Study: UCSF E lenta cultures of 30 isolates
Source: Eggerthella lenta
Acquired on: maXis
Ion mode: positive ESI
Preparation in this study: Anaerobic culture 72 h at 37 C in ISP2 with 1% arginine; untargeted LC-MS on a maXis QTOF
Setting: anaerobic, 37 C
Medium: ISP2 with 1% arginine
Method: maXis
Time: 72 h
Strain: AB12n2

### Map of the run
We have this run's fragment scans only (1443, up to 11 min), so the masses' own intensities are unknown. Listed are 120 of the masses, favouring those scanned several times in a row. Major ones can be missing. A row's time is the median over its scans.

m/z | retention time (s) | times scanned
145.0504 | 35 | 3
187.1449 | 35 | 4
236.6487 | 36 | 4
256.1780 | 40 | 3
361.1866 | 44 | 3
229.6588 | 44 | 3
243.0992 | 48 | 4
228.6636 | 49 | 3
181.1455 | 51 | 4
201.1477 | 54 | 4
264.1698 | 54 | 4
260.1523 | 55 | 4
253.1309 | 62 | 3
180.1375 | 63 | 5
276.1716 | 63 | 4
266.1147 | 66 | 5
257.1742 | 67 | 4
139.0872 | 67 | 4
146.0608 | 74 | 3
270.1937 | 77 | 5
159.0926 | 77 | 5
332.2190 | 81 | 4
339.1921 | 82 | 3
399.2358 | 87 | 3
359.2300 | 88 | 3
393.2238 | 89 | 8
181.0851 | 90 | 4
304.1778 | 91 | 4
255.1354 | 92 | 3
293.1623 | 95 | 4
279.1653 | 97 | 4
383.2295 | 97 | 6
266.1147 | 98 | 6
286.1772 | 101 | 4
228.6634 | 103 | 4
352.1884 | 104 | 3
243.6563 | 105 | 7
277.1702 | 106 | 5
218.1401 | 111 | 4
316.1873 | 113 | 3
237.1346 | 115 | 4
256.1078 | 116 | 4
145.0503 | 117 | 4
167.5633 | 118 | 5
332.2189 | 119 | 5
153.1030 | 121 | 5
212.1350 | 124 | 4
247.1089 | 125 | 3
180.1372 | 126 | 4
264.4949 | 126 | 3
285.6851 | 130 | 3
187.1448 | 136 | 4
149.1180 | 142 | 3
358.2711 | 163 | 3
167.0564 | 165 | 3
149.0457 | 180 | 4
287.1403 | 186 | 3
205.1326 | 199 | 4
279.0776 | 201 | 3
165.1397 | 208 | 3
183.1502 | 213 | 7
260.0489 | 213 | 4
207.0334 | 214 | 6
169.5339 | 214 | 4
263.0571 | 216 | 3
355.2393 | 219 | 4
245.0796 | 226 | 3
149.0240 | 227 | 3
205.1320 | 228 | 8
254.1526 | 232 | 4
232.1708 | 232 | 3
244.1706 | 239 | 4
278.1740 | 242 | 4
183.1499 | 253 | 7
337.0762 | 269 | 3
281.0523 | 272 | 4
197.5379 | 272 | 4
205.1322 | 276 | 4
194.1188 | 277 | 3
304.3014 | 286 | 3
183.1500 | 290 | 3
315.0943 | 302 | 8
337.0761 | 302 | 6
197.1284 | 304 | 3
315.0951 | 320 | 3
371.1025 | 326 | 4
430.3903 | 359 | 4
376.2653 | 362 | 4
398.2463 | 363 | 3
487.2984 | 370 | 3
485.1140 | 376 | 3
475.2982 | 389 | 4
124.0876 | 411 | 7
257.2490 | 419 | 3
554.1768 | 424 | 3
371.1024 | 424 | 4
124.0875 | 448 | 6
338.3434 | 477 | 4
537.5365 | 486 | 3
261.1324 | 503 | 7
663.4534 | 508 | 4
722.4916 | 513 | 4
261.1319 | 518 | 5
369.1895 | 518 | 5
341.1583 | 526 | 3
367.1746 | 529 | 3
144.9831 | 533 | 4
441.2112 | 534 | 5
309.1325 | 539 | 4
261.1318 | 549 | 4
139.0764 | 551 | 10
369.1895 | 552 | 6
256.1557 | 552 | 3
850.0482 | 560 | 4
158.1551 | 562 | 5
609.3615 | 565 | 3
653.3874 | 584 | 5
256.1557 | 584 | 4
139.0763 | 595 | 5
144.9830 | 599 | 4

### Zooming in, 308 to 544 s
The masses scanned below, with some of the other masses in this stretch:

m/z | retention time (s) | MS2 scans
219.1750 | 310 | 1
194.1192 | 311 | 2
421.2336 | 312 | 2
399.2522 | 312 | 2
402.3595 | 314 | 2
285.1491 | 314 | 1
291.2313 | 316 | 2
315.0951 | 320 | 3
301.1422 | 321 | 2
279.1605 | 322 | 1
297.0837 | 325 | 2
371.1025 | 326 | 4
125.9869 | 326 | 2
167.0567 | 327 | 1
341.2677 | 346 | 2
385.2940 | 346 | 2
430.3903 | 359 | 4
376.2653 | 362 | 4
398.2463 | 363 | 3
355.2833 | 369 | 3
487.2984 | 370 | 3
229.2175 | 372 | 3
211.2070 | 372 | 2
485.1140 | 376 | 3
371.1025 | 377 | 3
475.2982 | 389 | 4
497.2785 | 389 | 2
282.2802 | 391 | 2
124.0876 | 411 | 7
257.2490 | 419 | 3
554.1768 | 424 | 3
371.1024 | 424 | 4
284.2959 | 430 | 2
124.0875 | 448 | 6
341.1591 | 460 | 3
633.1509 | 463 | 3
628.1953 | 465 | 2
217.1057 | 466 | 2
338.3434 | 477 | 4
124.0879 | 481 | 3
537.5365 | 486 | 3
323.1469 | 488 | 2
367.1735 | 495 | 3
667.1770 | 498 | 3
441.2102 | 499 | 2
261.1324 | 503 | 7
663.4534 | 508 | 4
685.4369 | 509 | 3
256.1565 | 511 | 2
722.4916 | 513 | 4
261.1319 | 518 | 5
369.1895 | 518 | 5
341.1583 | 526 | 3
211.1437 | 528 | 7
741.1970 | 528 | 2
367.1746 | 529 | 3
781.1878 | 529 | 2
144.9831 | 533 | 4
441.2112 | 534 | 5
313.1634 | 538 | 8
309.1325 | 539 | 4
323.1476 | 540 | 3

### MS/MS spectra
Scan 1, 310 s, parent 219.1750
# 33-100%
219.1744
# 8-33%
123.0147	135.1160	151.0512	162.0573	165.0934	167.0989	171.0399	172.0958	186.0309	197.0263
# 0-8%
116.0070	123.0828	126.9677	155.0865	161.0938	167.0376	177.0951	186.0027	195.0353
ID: Tentative composition C15H23O+. A better scan would help confirm this.

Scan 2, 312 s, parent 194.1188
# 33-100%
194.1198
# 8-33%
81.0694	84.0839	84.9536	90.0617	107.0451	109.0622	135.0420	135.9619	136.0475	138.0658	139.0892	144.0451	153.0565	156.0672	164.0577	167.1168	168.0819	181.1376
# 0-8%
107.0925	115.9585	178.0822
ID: By mass alone: 81.0694 C6H9+. Formula: undetermined. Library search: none.

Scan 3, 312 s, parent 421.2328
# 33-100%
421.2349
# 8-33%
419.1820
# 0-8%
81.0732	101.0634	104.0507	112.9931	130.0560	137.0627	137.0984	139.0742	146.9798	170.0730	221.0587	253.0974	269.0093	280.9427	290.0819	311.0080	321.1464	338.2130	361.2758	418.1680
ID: Tentative composition C18H39NaO7P+.

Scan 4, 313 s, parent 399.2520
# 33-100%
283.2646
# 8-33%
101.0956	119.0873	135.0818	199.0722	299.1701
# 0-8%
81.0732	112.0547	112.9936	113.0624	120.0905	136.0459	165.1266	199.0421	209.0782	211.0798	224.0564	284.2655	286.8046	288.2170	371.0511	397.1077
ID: Tentative composition C18H40O7P+. A better scan would help confirm this. Much of the strong signal is not assigned to this ion.

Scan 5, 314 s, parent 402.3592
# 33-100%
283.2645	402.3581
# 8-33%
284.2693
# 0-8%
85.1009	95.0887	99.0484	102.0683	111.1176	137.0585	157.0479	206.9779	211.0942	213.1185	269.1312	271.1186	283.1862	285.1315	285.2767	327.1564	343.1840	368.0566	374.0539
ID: Tentative composition C23H48NO4+.
Peak assignments:
  402.3581 precursor
  283.2645 C18H35O2+
  85.1009 C6H13+

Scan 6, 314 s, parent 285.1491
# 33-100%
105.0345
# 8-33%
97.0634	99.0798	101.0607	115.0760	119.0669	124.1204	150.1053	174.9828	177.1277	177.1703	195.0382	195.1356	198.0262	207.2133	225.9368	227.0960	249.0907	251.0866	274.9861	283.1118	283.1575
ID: Tentative composition C18H21O3+.
Peak assignments:
  177.1277 C12H17O+
  115.0760 C6H11O2+
  105.0345 C7H5O+
  101.0607 C5H9O2+
  99.0798 C6H11O+

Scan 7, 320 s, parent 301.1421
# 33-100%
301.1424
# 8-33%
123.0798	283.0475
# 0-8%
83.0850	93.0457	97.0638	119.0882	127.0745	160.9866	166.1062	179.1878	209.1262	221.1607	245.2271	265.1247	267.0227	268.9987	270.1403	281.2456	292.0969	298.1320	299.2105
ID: Tentative composition C16H22NaO4+.

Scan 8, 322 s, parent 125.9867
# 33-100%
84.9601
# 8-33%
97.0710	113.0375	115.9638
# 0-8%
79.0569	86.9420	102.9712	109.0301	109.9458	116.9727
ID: Reads as inorganic or metal-containing ion. A better scan would help confirm this.

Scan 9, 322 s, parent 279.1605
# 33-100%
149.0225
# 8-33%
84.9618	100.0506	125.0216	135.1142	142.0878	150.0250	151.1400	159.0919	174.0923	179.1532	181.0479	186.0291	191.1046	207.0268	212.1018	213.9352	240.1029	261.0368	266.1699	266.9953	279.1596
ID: Composition C16H23O4+; not identified further. A better scan would help confirm this. Much of the strong signal is not assigned to this ion.

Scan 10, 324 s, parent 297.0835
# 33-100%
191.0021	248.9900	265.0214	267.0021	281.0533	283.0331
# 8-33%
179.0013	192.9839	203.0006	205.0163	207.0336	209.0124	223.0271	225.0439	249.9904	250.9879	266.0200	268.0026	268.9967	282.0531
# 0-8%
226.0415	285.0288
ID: Reads as siloxane background ion. A better scan would help confirm this.

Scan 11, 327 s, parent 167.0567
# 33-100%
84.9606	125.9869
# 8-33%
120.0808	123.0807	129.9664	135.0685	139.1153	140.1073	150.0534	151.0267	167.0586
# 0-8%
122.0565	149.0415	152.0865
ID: Reads as siloxane background ion. A better scan would help confirm this.

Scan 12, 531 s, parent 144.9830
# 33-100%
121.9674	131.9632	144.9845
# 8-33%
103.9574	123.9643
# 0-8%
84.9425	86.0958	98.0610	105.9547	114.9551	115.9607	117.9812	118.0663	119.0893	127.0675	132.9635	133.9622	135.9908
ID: Reads as inorganic or metal-containing ion.

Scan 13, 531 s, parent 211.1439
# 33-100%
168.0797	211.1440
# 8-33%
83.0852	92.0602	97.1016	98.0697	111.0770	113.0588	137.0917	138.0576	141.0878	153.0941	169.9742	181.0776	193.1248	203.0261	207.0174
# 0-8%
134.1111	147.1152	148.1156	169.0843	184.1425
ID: Tentative composition C11H19N2O2+. A better scan would help confirm this.

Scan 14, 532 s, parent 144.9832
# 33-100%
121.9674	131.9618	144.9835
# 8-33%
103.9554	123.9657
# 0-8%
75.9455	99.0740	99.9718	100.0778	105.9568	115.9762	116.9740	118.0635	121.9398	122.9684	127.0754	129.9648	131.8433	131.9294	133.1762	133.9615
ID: Reads as inorganic or metal-containing ion.

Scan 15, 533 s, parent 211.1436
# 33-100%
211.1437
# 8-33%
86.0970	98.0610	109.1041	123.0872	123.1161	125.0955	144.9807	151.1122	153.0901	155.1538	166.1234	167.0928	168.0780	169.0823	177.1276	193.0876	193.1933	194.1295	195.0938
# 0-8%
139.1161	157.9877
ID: Tentative composition C11H19N2O2+. A better scan would help confirm this.

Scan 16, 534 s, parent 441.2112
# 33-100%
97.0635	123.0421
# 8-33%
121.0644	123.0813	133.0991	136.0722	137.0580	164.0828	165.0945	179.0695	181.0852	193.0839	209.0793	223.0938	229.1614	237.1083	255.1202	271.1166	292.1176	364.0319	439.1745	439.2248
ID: By mass alone: 123.0813 C8H11O+. Formula: undetermined. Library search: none.

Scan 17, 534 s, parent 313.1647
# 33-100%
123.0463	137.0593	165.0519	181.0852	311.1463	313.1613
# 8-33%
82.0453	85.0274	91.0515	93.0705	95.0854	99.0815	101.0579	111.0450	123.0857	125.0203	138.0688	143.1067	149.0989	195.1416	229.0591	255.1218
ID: By mass alone: 111.0450 C6H7O2+, 99.0815 C6H11O+, 95.0854 C7H11+, 93.0705 C7H9+. Formula: undetermined. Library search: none.

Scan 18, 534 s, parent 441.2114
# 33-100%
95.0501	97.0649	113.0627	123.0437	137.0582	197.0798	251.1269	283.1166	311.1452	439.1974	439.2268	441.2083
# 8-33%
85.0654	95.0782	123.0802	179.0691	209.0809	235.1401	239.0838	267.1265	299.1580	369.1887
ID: By mass alone: 95.0501 C6H7O+, 85.0654 C5H9O+. Formula: undetermined. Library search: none.

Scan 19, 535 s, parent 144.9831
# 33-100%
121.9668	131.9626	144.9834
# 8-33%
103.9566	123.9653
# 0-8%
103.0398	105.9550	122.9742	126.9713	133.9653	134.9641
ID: Reads as inorganic or metal-containing ion.

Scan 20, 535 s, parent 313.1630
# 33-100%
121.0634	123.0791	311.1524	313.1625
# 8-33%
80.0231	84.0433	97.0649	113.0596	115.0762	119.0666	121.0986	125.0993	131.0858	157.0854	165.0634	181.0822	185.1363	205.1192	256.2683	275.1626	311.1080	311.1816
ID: By mass alone: 131.0858 C10H11+, 115.0762 C6H11O2+. Formula: undetermined. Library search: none.

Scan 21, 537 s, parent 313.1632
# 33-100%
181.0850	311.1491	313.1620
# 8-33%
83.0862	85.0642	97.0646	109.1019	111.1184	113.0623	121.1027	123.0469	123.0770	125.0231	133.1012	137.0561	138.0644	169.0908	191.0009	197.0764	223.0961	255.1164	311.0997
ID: Tentative composition C14H26NaO6+. The call may need more than this one scan.

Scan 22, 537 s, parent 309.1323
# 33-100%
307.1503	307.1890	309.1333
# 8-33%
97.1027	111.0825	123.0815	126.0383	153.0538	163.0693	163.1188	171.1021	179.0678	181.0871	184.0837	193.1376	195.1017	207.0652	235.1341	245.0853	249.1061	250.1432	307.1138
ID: Tentative composition C16H21O6+. The call may need more than this one scan.

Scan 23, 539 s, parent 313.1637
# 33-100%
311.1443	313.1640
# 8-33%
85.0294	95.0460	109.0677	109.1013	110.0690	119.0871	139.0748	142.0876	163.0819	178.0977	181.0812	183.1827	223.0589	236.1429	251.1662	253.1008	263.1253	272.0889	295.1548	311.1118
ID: Tentative composition C14H26NaO6+. The call may need more than this one scan.

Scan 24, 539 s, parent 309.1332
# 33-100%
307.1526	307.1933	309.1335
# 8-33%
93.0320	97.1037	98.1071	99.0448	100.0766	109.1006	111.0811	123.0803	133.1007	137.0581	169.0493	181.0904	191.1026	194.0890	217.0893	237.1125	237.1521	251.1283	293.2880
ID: Tentative composition C16H21O6+. The call may need more than this one scan. Much of the strong signal is not assigned to this ion.

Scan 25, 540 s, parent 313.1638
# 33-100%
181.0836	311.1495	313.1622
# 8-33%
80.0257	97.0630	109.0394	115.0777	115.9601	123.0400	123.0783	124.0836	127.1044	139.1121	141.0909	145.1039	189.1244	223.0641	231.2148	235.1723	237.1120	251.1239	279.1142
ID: By mass alone: 109.0394 C5H5N2O+. Formula: undetermined. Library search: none.

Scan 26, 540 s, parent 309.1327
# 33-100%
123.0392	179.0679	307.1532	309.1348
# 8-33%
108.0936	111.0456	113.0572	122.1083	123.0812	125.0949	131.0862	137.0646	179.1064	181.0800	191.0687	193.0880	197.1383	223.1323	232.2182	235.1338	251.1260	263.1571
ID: Tentative composition C16H21O6+. The call may need more than this one scan. Much of the strong signal is not assigned to this ion.

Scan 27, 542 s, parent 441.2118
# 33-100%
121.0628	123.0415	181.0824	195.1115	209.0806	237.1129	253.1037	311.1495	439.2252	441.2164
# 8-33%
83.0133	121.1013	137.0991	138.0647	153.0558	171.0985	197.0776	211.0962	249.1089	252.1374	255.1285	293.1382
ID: By mass alone: 153.0558 C8H9O3+, 121.1013 C9H13+, 83.0133 C4H3O2+. Formula: undetermined. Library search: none.

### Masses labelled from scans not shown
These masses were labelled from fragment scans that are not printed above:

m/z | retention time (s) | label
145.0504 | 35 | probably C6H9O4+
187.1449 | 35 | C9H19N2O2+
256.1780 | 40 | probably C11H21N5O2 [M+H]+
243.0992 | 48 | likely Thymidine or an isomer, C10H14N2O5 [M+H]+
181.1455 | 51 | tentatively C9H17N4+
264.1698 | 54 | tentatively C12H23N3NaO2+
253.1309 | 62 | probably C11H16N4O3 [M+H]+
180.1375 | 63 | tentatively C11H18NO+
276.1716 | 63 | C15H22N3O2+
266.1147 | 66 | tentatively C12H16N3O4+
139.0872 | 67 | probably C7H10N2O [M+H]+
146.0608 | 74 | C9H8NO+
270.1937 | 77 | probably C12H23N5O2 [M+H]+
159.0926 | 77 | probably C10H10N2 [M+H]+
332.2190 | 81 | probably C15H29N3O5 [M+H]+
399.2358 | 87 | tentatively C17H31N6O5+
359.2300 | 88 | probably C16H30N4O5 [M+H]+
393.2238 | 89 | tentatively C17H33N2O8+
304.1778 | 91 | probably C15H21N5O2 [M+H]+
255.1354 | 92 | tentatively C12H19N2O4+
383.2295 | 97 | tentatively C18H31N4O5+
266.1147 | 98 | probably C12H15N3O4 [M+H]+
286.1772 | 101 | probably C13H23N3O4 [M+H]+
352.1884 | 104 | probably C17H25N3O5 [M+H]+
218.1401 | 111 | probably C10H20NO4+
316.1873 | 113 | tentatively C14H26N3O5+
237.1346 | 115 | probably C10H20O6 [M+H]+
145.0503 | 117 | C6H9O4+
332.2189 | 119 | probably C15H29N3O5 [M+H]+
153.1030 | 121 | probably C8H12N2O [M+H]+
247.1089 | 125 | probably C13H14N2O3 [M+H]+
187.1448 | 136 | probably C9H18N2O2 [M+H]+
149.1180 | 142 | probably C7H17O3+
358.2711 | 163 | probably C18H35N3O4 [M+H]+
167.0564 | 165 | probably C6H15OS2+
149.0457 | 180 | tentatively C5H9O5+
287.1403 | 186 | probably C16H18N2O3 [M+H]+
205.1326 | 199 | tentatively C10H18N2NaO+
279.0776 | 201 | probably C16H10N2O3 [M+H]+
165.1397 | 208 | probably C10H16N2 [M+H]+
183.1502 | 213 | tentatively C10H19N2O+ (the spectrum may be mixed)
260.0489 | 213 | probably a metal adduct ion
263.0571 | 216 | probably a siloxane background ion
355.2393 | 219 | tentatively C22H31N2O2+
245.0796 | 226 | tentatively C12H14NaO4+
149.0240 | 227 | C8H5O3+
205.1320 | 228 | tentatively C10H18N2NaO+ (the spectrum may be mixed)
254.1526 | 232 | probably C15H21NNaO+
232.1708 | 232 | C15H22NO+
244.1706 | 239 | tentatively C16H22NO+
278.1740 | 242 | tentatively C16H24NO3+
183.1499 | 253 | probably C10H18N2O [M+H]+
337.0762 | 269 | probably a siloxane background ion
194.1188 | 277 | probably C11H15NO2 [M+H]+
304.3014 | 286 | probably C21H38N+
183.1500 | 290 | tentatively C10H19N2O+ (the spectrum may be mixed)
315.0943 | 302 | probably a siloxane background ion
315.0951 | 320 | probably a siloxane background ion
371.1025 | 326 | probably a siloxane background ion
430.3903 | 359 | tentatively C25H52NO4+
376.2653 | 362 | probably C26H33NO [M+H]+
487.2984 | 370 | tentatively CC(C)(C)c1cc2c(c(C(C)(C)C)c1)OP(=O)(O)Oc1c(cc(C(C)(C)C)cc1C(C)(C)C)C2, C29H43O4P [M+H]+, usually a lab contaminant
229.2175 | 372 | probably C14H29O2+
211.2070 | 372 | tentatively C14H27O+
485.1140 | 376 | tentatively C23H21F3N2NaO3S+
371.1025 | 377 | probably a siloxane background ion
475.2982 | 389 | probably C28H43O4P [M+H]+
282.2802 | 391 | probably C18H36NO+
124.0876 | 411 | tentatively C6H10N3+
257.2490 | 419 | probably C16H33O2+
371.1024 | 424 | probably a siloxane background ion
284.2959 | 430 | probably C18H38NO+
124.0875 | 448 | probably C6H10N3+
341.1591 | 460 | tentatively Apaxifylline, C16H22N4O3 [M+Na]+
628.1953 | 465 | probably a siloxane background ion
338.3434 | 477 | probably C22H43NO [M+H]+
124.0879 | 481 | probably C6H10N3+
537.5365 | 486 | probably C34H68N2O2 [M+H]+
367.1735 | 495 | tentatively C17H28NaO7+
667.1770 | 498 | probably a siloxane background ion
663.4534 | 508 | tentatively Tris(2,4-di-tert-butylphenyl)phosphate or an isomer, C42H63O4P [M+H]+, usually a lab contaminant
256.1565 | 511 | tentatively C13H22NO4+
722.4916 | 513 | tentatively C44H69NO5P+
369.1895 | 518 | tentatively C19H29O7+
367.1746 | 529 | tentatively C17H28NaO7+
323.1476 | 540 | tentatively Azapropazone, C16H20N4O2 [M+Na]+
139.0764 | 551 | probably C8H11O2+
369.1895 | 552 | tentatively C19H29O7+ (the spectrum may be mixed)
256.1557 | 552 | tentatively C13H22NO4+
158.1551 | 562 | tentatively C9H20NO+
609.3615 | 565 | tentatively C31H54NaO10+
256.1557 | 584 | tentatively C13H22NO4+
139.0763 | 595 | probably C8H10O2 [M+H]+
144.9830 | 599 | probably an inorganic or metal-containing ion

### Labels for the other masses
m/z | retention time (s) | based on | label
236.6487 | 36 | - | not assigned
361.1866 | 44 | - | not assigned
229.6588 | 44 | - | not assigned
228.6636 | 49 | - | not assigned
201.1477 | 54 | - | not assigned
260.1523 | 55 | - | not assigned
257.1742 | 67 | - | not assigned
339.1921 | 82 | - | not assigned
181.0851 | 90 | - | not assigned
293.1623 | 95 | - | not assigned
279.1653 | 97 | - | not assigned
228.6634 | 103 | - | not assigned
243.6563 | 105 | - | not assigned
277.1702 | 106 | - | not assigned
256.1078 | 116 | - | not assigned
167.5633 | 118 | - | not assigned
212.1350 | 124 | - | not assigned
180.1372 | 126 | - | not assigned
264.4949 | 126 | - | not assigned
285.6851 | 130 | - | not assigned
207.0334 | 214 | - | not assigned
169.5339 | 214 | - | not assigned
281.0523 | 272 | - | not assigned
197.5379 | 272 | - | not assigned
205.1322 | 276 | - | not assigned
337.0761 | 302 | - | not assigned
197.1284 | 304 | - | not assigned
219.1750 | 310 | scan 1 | tentatively C15H23O+
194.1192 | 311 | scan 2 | not assigned
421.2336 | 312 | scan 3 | tentatively C18H39NaO7P+
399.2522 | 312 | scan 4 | tentatively C18H40O7P+ (the spectrum may be mixed)
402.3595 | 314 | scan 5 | tentatively C23H48NO4+
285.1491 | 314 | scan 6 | tentatively C18H21O3+
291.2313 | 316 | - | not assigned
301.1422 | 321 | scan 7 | tentatively C16H22NaO4+
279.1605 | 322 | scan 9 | probably C16H23O4+ (the spectrum may be mixed)
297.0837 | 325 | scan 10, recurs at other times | probably a siloxane background ion (perhaps background, or a peak's tail)
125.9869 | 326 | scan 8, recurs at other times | probably an inorganic or metal-containing ion (perhaps background, or a peak's tail)
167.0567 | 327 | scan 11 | probably a siloxane background ion
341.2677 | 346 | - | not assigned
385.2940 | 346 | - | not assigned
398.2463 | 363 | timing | probably [M+Na]+ of the molecule that gives 376.2653 (C26H33NO)
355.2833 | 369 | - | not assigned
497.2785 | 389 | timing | probably [M+Na]+ of the molecule that gives 475.2982 (C28H43O4P)
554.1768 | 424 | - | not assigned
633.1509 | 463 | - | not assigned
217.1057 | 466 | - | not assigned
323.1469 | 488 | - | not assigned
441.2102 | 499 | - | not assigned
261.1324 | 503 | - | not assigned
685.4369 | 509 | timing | probably [M+Na]+ of the molecule that gives 663.4534 (tentatively Tris(2,4-di-tert-butylphenyl)phosphate or an isomer), usually a lab contaminant
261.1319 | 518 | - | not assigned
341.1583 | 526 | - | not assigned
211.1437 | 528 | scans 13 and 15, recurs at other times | tentatively C11H19N2O2+ (perhaps background, or a peak's tail)
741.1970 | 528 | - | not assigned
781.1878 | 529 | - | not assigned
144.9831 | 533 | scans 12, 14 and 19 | probably an inorganic or metal-containing ion
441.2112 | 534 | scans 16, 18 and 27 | not assigned
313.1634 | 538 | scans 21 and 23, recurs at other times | tentatively C14H26NaO6+ (perhaps background, or a peak's tail)
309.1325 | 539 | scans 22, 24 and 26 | tentatively C16H21O6+
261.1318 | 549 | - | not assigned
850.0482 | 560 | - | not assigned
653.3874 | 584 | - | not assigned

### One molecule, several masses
- At 362 s, 2 masses probably come from one molecule, C26H33NO: 376.2653 [M+H]+ and 398.2463 [M+Na]+.
- At 389 s, 2 masses probably come from one molecule, C28H43O4P: 475.2982 [M+H]+ and 497.2785 [M+Na]+.
- At 508 s, 2 masses probably come from one molecule, tentatively Tris(2,4-di-tert-butylphenyl)phosphate or an isomer (C42H63O4P), usually a lab contaminant: 663.4534 [M+H]+ and 685.4369 [M+Na]+.